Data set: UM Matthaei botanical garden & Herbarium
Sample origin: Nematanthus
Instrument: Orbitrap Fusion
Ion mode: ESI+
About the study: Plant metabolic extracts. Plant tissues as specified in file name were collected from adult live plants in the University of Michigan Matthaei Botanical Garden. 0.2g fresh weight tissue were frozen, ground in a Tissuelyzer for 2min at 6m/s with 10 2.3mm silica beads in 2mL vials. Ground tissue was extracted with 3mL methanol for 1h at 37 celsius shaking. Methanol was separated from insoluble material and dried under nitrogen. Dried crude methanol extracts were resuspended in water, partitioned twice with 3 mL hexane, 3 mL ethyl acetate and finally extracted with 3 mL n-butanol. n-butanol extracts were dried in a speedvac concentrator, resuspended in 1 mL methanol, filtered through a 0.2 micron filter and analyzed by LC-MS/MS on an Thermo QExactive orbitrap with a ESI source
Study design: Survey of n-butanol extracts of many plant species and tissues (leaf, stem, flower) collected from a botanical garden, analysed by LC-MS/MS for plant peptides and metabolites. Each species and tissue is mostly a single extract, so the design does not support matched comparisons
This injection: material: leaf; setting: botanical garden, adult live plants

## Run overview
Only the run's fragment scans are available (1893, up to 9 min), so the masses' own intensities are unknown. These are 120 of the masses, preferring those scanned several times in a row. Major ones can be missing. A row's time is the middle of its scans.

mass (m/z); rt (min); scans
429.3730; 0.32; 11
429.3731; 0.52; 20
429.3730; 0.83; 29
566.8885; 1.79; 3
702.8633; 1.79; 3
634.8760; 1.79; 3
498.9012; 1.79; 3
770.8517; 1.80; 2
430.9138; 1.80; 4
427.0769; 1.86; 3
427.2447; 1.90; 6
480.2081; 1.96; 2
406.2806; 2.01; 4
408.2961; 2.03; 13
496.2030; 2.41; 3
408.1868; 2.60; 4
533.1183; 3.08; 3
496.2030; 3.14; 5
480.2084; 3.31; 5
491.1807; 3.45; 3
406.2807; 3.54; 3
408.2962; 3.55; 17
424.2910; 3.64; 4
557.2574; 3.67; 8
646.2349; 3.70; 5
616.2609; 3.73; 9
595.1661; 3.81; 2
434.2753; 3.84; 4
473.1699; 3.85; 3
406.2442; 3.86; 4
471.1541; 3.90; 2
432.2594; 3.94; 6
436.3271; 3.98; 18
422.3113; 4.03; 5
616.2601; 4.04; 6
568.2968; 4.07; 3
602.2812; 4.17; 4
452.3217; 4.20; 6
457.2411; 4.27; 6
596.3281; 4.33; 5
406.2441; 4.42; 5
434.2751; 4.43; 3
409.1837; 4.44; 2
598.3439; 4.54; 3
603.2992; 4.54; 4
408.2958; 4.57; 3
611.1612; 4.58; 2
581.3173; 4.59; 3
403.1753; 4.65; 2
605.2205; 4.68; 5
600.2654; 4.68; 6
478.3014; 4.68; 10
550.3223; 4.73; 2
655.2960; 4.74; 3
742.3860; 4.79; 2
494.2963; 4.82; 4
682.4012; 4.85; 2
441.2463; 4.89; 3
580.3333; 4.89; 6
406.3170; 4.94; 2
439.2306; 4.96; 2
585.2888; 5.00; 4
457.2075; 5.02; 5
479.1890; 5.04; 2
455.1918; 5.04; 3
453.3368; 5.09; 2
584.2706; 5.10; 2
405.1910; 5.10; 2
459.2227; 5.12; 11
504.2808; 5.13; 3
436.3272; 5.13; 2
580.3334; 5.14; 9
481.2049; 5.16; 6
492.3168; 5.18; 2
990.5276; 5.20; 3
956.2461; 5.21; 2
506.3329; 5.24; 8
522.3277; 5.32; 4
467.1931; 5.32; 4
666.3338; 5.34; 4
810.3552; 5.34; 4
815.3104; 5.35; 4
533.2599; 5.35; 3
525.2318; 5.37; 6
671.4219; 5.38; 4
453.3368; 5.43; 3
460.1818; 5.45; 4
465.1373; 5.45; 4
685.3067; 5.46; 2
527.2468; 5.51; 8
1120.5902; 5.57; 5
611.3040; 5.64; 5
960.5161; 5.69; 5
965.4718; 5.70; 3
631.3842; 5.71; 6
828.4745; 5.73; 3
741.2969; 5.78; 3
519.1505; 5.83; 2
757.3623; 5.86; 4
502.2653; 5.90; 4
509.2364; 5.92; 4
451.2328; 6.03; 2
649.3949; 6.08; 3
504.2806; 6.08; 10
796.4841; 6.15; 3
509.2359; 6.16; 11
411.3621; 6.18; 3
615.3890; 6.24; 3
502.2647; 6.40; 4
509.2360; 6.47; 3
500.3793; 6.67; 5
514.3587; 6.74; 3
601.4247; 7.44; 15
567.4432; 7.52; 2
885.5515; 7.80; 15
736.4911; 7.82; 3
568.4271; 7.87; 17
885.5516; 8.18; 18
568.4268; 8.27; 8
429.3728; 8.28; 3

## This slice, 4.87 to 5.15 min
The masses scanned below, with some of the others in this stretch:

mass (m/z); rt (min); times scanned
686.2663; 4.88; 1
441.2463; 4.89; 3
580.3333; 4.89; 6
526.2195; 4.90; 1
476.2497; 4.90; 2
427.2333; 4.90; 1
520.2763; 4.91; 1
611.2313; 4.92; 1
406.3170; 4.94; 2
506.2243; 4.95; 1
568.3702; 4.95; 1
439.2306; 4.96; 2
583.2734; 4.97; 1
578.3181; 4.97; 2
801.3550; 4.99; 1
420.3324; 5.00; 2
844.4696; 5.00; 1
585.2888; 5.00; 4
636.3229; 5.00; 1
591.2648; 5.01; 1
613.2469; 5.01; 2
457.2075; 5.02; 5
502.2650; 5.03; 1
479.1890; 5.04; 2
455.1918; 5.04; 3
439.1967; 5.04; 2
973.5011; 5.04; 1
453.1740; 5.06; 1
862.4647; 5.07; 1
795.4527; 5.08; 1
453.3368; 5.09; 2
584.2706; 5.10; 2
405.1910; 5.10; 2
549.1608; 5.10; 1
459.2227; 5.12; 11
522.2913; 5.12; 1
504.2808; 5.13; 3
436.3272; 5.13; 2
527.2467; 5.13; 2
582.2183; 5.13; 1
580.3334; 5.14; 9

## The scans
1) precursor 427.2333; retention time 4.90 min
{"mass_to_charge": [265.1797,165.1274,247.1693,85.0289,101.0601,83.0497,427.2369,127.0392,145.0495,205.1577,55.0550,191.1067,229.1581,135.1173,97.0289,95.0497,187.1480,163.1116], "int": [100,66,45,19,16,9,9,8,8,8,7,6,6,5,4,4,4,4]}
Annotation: C22H35O8+; most likely C22H34O8 as [M+H]+. No structure assigned.
Peak assignments:
m/z 427.2369 C22H35O8+ (precursor)
m/z 265.1797 C16H25O3+ (loss of C6H10O5)
m/z 247.1693 C16H23O2+ (loss of C6H12O6)
m/z 229.1581 C16H21O+ (loss of C6H14O7)
m/z 205.1577 C14H21O+
m/z 191.1067 C12H15O2+
m/z 187.1480 C14H19+
m/z 165.1274 C11H17O+
m/z 163.1116 C11H15O+
m/z 145.0495 C6H9O4+
m/z 135.1173 C10H15+
m/z 127.0392 C6H7O3+
m/z 101.0601 C5H9O2+
m/z 97.0289 C5H5O2+
m/z 95.0497 C6H7O+
m/z 85.0289 C4H5O2+
m/z 83.0497 C5H7O+
m/z 55.0550 C4H7+

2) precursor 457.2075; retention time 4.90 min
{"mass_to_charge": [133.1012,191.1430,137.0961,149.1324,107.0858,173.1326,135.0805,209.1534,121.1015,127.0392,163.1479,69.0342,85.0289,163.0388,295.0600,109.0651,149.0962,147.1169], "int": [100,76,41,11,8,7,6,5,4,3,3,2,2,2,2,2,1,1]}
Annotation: The ion is C22H33O10+.
Peak assignments:
m/z 209.1534 C13H21O2+
m/z 191.1430 C13H19O+
m/z 173.1326 C13H17+
m/z 149.1324 C11H17+
m/z 137.0961 C9H13O+
m/z 135.0805 C9H11O+
m/z 133.1012 C10H13+
m/z 121.1015 C9H13+
m/z 107.0858 C8H11+

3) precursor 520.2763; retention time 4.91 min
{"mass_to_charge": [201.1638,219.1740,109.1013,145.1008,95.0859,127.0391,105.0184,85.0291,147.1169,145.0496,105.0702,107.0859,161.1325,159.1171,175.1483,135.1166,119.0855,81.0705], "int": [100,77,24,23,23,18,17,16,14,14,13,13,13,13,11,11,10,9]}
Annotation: C24H42NO11+; most likely C24H38O11 as [M+NH4]+. No structure assigned.
Peak assignments:
m/z 219.1740 C15H23O+
m/z 201.1638 C15H21+
m/z 175.1483 C13H19+
m/z 161.1325 C12H17+
m/z 159.1171 C12H15+
m/z 147.1169 C11H15+
m/z 145.1008 C11H13+
m/z 145.0496 C6H9O4+
m/z 135.1166 C10H15+
m/z 127.0391 C6H7O3+
m/z 119.0855 C9H11+
m/z 109.1013 C8H13+
m/z 107.0859 C8H11+
m/z 105.0702 C8H9+
m/z 105.0184 C3H5O4+
m/z 95.0859 C7H11+
m/z 85.0291 C4H5O2+
m/z 81.0705 C6H9+

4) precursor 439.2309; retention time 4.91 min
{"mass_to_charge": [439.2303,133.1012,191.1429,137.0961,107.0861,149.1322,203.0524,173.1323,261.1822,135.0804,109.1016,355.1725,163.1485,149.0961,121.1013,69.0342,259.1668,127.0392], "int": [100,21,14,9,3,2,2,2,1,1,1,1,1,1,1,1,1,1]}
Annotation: C21H36NaO8+; most likely C21H36O8 as [M+Na]+. No structure assigned.
Peak assignments:
m/z 439.2303 C21H36NaO8+ (precursor)
m/z 355.1725 C16H28NaO7+ (loss of C5H8O)
m/z 261.1822 C15H26NaO2+ (loss of C6H10O6)
m/z 203.0524 C6H12NaO6+
m/z 191.1429 C13H19O+
m/z 173.1323 C13H17+
m/z 163.1485 C12H19+
m/z 149.1322 C11H17+
m/z 149.0961 C10H13O+
m/z 137.0961 C9H13O+
m/z 135.0804 C9H11O+
m/z 133.1012 C10H13+
m/z 121.1013 C9H13+
m/z 109.1016 C8H13+
m/z 107.0861 C8H11+

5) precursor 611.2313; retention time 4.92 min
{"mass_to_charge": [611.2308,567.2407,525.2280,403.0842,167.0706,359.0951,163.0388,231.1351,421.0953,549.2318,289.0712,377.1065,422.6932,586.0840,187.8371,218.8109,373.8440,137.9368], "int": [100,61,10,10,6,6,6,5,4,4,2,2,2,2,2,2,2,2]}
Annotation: C27H40NaO14+; most likely C27H40O14 as [M+Na]+. No structure assigned.
Peak assignments:
m/z 611.2308 C27H40NaO14+ (precursor)
m/z 567.2407 C26H40NaO12+ (loss of CO2)
m/z 549.2318 C26H38NaO11+ (loss of CH2O3)
m/z 421.0953 C14H22NaO13+ (loss of C13H18O)
m/z 403.0842 C14H20NaO12+
m/z 359.0951 C13H20NaO10+
m/z 231.1351 C13H20NaO2+
m/z 167.0706 C9H11O3+
m/z 163.0388 C9H7O3+
Chance of each structure for C27H40O14 [M+Na]+:
CC1=CC(=O)CC(C)(C)C1C=CC(C)OC1OC(COC(=O)CC(=O)O)C(O)C(O)C1OC1OCC(O)(CO)C1O (in silico), p=20%
other, p=80%

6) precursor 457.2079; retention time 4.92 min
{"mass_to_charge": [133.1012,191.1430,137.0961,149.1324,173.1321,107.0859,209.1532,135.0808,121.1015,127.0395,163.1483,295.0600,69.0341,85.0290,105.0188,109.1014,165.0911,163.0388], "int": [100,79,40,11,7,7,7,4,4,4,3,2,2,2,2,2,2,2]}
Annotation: The ion is C22H33O10+.
Peak assignments:
m/z 209.1532 C13H21O2+
m/z 191.1430 C13H19O+
m/z 173.1321 C13H17+
m/z 149.1324 C11H17+
m/z 137.0961 C9H13O+
m/z 135.0808 C9H11O+
m/z 133.1012 C10H13+
m/z 121.1015 C9H13+
m/z 107.0859 C8H11+

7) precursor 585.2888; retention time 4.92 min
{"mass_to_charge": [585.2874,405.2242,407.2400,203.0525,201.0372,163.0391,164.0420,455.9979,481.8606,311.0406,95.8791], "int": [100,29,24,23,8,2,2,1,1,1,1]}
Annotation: C27H46NaO12+; most likely C27H46O12 as [M+Na]+. No structure assigned. Class: Prenol lipids.
Peak assignments:
m/z 585.2874 C27H46NaO12+ (precursor)
m/z 407.2400 C21H36NaO6+ (loss of C6H10O6)
m/z 405.2242 C21H34NaO6+ (loss of C6H12O6)
m/z 203.0525 C6H12NaO6+
m/z 201.0372 C6H10NaO6+
m/z 163.0391 C9H7O3+

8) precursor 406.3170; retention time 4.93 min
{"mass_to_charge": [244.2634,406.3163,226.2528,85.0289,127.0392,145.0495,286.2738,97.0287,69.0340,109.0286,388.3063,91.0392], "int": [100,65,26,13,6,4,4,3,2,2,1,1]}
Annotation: Ion formula probably C21H44NO6+.
Peak assignments:
m/z 406.3163 C21H44NO6+ (precursor)
m/z 244.2634 C15H34NO+ (loss of C6H10O5)
m/z 226.2528 C15H32N+ (loss of C6H12O6)
m/z 127.0392 C6H7O3+
m/z 85.0289 C4H5O2+
Chance of each structure for C21H43NO6 [M+H]+:
CCCCCCCCCCCCCNCCOC1OC(CO)C(O)C(O)C1O (in silico), p=10%
CCCCCCCCCCCCNCCCOC1OC(CO)C(O)C(O)C1O (in silico), p=6%
other, p=84%

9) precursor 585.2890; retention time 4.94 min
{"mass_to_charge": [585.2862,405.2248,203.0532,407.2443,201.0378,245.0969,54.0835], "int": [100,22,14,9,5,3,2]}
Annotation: C27H46NaO12+; most likely C27H46O12 as [M+Na]+. No structure assigned. Class: Prenol lipids.
Peak assignments:
m/z 585.2862 C27H46NaO12+ (precursor)
m/z 407.2443 C23H35O6+
m/z 405.2248 C21H34NaO6+ (loss of C6H12O6)
m/z 245.0969 C18H13O+
m/z 203.0532 C6H12NaO6+
m/z 201.0378 C6H10NaO6+

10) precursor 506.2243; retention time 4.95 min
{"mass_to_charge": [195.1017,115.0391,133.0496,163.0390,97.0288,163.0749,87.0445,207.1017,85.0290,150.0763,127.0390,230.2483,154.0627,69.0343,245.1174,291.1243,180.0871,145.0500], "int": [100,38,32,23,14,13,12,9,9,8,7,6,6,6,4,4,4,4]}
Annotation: C22H36NO12+; most likely C22H32O12 as [M+NH4]+. No structure assigned. Class: Organooxygen compounds.
Peak assignments:
m/z 245.1174 C15H17O3+
m/z 230.2483 C14H32NO+
m/z 207.1017 C12H15O3+
m/z 195.1017 C11H15O3+
m/z 163.0749 C10H11O2+
m/z 163.0390 C9H7O3+
m/z 150.0763 C5H12NO4+
m/z 133.0496 C5H9O4+
m/z 127.0390 C6H7O3+
m/z 115.0391 C5H7O3+
m/z 97.0288 C5H5O2+
m/z 87.0445 C4H7O2+
m/z 85.0290 C4H5O2+
m/z 69.0343 C4H5O+
Chance of each structure for C22H32O12 [M+NH4]+:
C=CCc1cc(OC)c(OC2OC(COC3OCC(O)(CO)C3O)C(O)C(O)C2O)c(OC)c1 (in silico), p=19%
other, p=81%

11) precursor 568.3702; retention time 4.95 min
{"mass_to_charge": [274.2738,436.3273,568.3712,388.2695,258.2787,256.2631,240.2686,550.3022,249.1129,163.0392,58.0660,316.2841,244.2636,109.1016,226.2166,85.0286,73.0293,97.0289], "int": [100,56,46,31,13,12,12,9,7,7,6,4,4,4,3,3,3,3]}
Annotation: Tentative formulas, best first: C27H54NO11+ 0.68. If C27H54NO11+: assigned ions: 436.3273 C22H46NO7+, 388.2695 C20H38NO6+, 316.2841 C18H38NO3+, 274.2738 C16H36NO2+, 258.2787 C16H36NO+, 256.2631 C16H34NO+, 249.1129 C14H17O4+, 244.2636 C15H34NO+, 240.2686 C16H34N+, 163.0392 C9H7O3+. Mass differences fit C5H8O4 to 436.3273.

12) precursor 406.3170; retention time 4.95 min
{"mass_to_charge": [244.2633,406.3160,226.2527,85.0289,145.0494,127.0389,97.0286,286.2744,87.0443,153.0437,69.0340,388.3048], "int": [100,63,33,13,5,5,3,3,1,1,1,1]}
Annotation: Ion formula probably C21H44NO6+.
Peak assignments:
m/z 406.3160 C21H44NO6+ (precursor)
m/z 244.2633 C15H34NO+ (loss of C6H10O5)
m/z 226.2527 C15H32N+ (loss of C6H12O6)
m/z 145.0494 C6H9O4+
m/z 127.0389 C6H7O3+
m/z 85.0289 C4H5O2+

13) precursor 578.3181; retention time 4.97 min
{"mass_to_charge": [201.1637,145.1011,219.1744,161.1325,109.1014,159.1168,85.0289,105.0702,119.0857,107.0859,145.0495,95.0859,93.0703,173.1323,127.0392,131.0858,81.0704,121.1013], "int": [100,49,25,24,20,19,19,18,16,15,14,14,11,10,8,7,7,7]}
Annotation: C27H48NO12+; most likely C27H44O12 as [M+NH4]+. No structure assigned. Class: Prenol lipids.
Peak assignments:
m/z 219.1744 C15H23O+
m/z 201.1637 C15H21+
m/z 173.1323 C13H17+
m/z 161.1325 C12H17+
m/z 159.1168 C12H15+
m/z 145.1011 C11H13+
m/z 145.0495 C6H9O4+
m/z 131.0858 C10H11+
m/z 127.0392 C6H7O3+
m/z 121.1013 C9H13+
m/z 119.0857 C9H11+
m/z 109.1014 C8H13+
m/z 107.0859 C8H11+
m/z 105.0702 C8H9+
m/z 95.0859 C7H11+
m/z 93.0703 C7H9+
m/z 85.0289 C4H5O2+
m/z 81.0704 C6H9+

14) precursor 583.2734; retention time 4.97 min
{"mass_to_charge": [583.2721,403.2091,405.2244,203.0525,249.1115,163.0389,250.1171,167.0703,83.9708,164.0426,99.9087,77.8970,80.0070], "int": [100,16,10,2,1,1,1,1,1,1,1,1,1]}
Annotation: Comes out with scan 13, and the two masses fit one molecule, C27H44O12, as [M+NH4]+ there and [M+Na]+ here. The ion is then C27H44NaO12+.
Peak assignments:
m/z 583.2721 C27H44NaO12+ (precursor)
m/z 405.2244 C21H34NaO6+ (loss of C6H10O6)
m/z 403.2091 C21H32NaO6+ (loss of C6H12O6)
m/z 249.1115 C14H17O4+
m/z 203.0525 C6H12NaO6+
m/z 167.0703 C9H11O3+
m/z 163.0389 C9H7O3+

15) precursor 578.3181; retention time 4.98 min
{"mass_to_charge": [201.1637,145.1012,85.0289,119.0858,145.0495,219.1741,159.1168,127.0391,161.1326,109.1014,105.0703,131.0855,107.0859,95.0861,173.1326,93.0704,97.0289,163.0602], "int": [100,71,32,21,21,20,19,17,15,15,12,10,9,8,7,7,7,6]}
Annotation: C27H48NO12+; most likely C27H44O12 as [M+NH4]+. No structure assigned. Class: Prenol lipids.
Peak assignments:
m/z 219.1741 C15H23O+
m/z 201.1637 C15H21+
m/z 173.1326 C13H17+
m/z 163.0602 C6H11O5+
m/z 161.1326 C12H17+
m/z 159.1168 C12H15+
m/z 145.1012 C11H13+
m/z 145.0495 C6H9O4+
m/z 131.0855 C10H11+
m/z 127.0391 C6H7O3+
m/z 119.0858 C9H11+
m/z 109.1014 C8H13+
m/z 107.0859 C8H11+
m/z 105.0703 C8H9+
m/z 97.0289 C5H5O2+
m/z 95.0861 C7H11+
m/z 93.0704 C7H9+
m/z 85.0289 C4H5O2+

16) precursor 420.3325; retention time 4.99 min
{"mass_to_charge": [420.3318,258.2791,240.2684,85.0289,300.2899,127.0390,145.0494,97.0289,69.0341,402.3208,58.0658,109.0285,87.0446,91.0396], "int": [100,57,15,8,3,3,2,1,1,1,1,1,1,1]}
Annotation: C22H46NO6+; most likely C22H45NO6 as [M+H]+. No structure assigned.
Peak assignments:
m/z 420.3318 C22H46NO6+ (precursor)
m/z 300.2899 C18H38NO2+ (loss of C4H8O4)
m/z 258.2791 C16H36NO+ (loss of C6H10O5)
m/z 240.2684 C16H34N+ (loss of C6H12O6)
m/z 127.0390 C6H7O3+
m/z 85.0289 C4H5O2+
Chance of each structure:
CCCCCCCCCCCCCCNCCOC1OC(CO)C(O)C(O)C1O as [M+H]+ (in silico), p=13%
CCCCCCCCCCCC[N+](C)(C)CCOC1OC(CO)C(O)C(O)C1O as [M]+, p=4%
other, p=83%

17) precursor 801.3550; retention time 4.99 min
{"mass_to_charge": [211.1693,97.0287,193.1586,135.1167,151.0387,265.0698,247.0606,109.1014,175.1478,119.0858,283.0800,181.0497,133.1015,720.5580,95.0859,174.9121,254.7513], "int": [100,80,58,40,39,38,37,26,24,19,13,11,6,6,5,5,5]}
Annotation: Ion formula probably C38H57O18+.
Peak assignments:
m/z 265.0698 C13H13O6+
m/z 247.0606 C13H11O5+
m/z 211.1693 C13H23O2+
m/z 193.1586 C13H21O+
m/z 181.0497 C9H9O4+
m/z 175.1478 C13H19+
m/z 151.0387 C8H7O3+
m/z 135.1167 C10H15+
m/z 133.1015 C10H13+
m/z 119.0858 C9H11+
m/z 109.1014 C8H13+
m/z 97.0287 C5H5O2+
m/z 95.0859 C7H11+

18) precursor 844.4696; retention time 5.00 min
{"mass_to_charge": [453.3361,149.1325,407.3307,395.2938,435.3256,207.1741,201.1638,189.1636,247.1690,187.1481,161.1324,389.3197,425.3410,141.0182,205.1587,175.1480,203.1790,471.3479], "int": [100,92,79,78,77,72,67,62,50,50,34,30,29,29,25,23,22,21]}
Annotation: C42H70NO16+; most likely C42H66O16 as [M+NH4]+. No structure assigned.
Peak assignments:
m/z 471.3479 C30H47O4+
m/z 453.3361 C30H45O3+
m/z 435.3256 C30H43O2+
m/z 425.3410 C29H45O2+
m/z 407.3307 C29H43O+
m/z 395.2938 C27H39O2+
m/z 389.3197 C29H41+
m/z 247.1690 C16H23O2+
m/z 207.1741 C14H23O+
m/z 205.1587 C14H21O+
m/z 203.1790 C15H23+
m/z 201.1638 C15H21+
m/z 189.1636 C14H21+
m/z 187.1481 C14H19+
m/z 175.1480 C13H19+
m/z 161.1324 C12H17+
m/z 149.1325 C11H17+
m/z 141.0182 C6H5O4+

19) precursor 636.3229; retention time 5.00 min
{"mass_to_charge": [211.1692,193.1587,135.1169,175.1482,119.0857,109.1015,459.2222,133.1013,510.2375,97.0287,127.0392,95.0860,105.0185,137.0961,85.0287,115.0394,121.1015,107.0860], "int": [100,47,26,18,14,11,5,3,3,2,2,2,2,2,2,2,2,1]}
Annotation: Tentative formulas, best first: C29H50NO14+ 0.88. If right, neutral C29H46O14, [M+NH4]+. If C29H50NO14+: assigned product ions: 459.2222 C22H35O10+, 211.1692 C13H23O2+, 193.1587 C13H21O+, 175.1482 C13H19+, 135.1169 C10H15+, 119.0857 C9H11+, 109.1015 C8H13+.

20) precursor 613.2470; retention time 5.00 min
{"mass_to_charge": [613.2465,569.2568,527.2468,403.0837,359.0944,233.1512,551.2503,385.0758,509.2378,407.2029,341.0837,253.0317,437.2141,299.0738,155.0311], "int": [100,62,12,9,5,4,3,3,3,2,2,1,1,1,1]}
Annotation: C27H42NaO14+; most likely C27H42O14 as [M+Na]+. No structure assigned.
Peak assignments:
m/z 613.2465 C27H42NaO14+ (precursor)
m/z 569.2568 C26H42NaO12+ (loss of CO2)
m/z 527.2468 C24H40NaO11+ (loss of C3H2O3)
m/z 403.0837 C14H20NaO12+
m/z 385.0758 C16H17O11+
m/z 359.0944 C13H20NaO10+
m/z 233.1512 C13H22NaO2+

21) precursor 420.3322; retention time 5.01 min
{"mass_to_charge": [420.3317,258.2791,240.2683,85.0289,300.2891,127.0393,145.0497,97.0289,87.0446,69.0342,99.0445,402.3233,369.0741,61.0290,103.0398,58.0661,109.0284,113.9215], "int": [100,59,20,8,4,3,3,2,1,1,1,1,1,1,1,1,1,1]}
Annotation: The ion is C22H46NO6+.
Peak assignments:
m/z 420.3317 C22H46NO6+ (precursor)
m/z 300.2891 C18H38NO2+ (loss of C4H8O4)
m/z 258.2791 C16H36NO+ (loss of C6H10O5)
m/z 240.2683 C16H34N+ (loss of C6H12O6)
m/z 145.0497 C6H9O4+
m/z 127.0393 C6H7O3+
m/z 85.0289 C4H5O2+

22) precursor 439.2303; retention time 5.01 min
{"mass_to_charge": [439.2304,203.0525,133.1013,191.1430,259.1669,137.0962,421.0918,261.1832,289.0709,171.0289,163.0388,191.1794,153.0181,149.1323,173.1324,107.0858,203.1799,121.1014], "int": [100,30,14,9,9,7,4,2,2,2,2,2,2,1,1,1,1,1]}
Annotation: C21H36NaO8+; most likely C21H36O8 as [M+Na]+. No structure assigned.
Peak assignments:
m/z 439.2304 C21H36NaO8+ (precursor)
m/z 261.1832 C15H26NaO2+ (loss of C6H10O6)
m/z 259.1669 C15H24NaO2+ (loss of C6H12O6)
m/z 203.1799 C15H23+
m/z 203.0525 C6H12NaO6+
m/z 191.1794 C14H23+
m/z 191.1430 C13H19O+
m/z 173.1324 C13H17+
m/z 171.0289 C7H7O5+
m/z 163.0388 C9H7O3+
m/z 153.0181 C7H5O4+
m/z 149.1323 C11H17+
m/z 137.0962 C9H13O+
m/z 133.1013 C10H13+
m/z 121.1014 C9H13+
m/z 107.0858 C8H11+

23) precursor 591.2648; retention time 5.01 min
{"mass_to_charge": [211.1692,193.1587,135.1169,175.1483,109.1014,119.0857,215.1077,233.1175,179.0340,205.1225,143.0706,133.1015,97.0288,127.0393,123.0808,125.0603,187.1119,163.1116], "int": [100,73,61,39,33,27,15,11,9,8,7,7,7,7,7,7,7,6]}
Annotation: Elutes with scan 20, and the two masses fit one molecule, C27H42O14, as [M+Na]+ there and [M+H]+ here. That would make the ion C27H43O14+.
Peak assignments:
m/z 233.1175 C14H17O3+
m/z 211.1692 C13H23O2+
m/z 205.1225 C13H17O2+
m/z 193.1587 C13H21O+
m/z 187.1119 C13H15O+
m/z 179.0340 C9H7O4+
m/z 175.1483 C13H19+
m/z 163.1116 C11H15O+
m/z 143.0706 C7H11O3+
m/z 135.1169 C10H15+
m/z 133.1015 C10H13+
m/z 127.0393 C6H7O3+
m/z 125.0603 C7H9O2+
m/z 123.0808 C8H11O+
m/z 119.0857 C9H11+
m/z 109.1014 C8H13+
m/z 97.0288 C5H5O2+

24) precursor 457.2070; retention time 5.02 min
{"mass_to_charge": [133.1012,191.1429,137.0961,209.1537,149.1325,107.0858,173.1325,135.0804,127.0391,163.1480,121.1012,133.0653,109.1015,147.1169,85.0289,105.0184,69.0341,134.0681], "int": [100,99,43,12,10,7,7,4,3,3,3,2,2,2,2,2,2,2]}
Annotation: The ion is C22H33O10+. Class: Fatty Acyls.
Peak assignments:
m/z 209.1537 C13H21O2+
m/z 191.1429 C13H19O+
m/z 173.1325 C13H17+
m/z 149.1325 C11H17+
m/z 137.0961 C9H13O+
m/z 133.1012 C10H13+
m/z 107.0858 C8H11+

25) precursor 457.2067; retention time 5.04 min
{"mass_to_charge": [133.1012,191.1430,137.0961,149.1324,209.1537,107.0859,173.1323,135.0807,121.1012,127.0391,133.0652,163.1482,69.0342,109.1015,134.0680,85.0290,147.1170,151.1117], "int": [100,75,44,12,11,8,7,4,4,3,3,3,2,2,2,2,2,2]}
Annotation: The ion is C22H33O10+. Class: Fatty Acyls.
Peak assignments:
m/z 209.1537 C13H21O2+
m/z 191.1430 C13H19O+
m/z 173.1323 C13H17+
m/z 149.1324 C11H17+
m/z 137.0961 C9H13O+
m/z 135.0807 C9H11O+
m/z 133.1012 C10H13+
m/z 107.0859 C8H11+

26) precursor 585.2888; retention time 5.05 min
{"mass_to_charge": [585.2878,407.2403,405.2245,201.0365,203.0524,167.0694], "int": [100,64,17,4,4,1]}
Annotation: C27H46NaO12+; most likely C27H46O12 as [M+Na]+. No structure assigned. Class: Prenol lipids.
Peak assignments:
m/z 585.2878 C27H46NaO12+ (precursor)
m/z 407.2403 C21H36NaO6+ (loss of C6H10O6)
m/z 405.2245 C21H34NaO6+ (loss of C6H12O6)
m/z 203.0524 C6H12NaO6+
m/z 201.0365 C6H10NaO6+

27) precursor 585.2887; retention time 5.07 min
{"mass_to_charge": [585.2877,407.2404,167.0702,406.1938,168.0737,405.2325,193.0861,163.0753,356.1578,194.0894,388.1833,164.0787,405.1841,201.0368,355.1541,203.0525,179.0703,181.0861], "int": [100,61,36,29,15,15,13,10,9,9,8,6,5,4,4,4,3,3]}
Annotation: C27H46NaO12+; most likely C27H46O12 as [M+Na]+. No structure assigned. This scan alone may not settle the call.
Peak assignments:
m/z 585.2877 C27H46NaO12+ (precursor)
m/z 407.2404 C21H36NaO6+ (loss of C6H10O6)
m/z 203.0525 C6H12NaO6+
m/z 201.0368 C6H10NaO6+
m/z 193.0861 C11H13O3+
m/z 181.0861 C10H13O3+
m/z 179.0703 C10H11O3+
m/z 167.0702 C9H11O3+
m/z 163.0753 C10H11O2+

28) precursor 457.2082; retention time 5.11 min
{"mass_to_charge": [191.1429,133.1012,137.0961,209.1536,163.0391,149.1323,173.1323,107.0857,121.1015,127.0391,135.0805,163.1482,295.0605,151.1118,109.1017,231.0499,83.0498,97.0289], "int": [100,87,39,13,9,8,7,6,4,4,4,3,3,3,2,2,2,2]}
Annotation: C22H33O10+; most likely C22H32O10 as [M+H]+. No structure assigned. Class: Fatty Acyls.
Peak assignments:
m/z 209.1536 C13H21O2+
m/z 191.1429 C13H19O+
m/z 173.1323 C13H17+
m/z 163.0391 C9H7O3+
m/z 149.1323 C11H17+
m/z 137.0961 C9H13O+
m/z 133.1012 C10H13+
m/z 121.1015 C9H13+
m/z 107.0857 C8H11+
Chance of each structure for C22H32O10 [M+H]+:
CC1=CC(=O)CC(C)(C)C1C=CC(C)OC1OC(COC(=O)CC(=O)O)C(O)C(O)C1O (in silico), p=19%
other, p=81%

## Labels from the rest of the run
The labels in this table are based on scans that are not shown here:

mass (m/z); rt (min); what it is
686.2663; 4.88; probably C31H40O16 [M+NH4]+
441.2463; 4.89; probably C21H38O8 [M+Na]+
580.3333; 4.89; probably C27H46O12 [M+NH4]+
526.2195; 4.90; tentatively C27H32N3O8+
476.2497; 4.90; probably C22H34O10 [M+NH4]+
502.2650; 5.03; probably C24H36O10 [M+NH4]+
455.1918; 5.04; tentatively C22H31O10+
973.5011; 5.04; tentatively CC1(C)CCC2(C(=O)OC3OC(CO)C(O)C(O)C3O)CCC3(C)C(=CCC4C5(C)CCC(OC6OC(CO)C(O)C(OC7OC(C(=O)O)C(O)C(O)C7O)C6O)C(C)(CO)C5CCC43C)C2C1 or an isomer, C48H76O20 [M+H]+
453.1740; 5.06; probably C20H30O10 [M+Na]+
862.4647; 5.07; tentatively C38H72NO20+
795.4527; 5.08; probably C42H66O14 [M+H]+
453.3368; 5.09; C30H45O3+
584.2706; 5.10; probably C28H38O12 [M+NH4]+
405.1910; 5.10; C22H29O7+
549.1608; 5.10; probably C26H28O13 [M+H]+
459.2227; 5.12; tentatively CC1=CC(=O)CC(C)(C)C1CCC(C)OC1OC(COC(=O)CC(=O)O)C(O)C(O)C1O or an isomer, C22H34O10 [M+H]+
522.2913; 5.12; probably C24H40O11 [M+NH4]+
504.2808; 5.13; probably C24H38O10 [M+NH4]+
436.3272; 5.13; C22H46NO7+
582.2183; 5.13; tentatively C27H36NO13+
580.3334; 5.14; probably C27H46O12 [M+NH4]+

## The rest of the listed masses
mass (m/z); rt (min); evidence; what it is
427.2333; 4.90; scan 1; probably C22H34O8 [M+H]+
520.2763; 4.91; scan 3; probably C24H38O11 [M+NH4]+
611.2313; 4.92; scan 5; probably C27H40O14 [M+Na]+
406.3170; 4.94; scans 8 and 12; tentatively C21H44NO6+
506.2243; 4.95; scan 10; probably C22H32O12 [M+NH4]+
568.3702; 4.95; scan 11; unknown
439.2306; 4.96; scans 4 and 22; probably C21H36O8 [M+Na]+
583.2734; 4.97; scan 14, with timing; probably [M+Na]+ of the molecule that gives 578.3181 (C27H44O12)
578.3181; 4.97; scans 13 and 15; probably C27H44O12 [M+NH4]+
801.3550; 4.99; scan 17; tentatively C38H57O18+
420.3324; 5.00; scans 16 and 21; probably C22H45NO6 [M+H]+
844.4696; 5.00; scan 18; probably C42H66O16 [M+NH4]+
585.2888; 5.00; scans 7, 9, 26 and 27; probably C27H46O12 [M+Na]+
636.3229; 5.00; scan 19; unknown
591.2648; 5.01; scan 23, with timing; probably [M+H]+ of the molecule that gives 613.2469 (C27H42O14)
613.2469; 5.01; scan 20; probably C27H42O14 [M+Na]+
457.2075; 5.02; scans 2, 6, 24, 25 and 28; probably C22H32O10 [M+H]+
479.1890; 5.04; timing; probably [M+Na]+ of the molecule that gives 457.2075 (C22H32O10)
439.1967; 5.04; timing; probably [M+H-H2O]+ of the molecule that gives 457.2075 (C22H32O10)
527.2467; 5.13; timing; probably [M+Na]+ of the molecule that gives 522.2913 (C24H40O11)

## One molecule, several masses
- At 4.97 min, 2 masses probably come from one molecule, C27H44O12: 578.3181 [M+NH4]+ and 583.2734 [M+Na]+.
- At 5.01 min, 2 masses probably come from one molecule, C27H42O14: 613.2469 [M+Na]+ and 591.2648 [M+H]+.
- At 5.02 min, 3 masses probably come from one molecule, C22H32O10: 457.2075 [M+H]+, 479.1890 [M+Na]+ and 439.1967 [M+H-H2O]+.
- At 5.12 min, 2 masses probably come from one molecule, C24H40O11: 522.2913 [M+NH4]+ and 527.2467 [M+Na]+.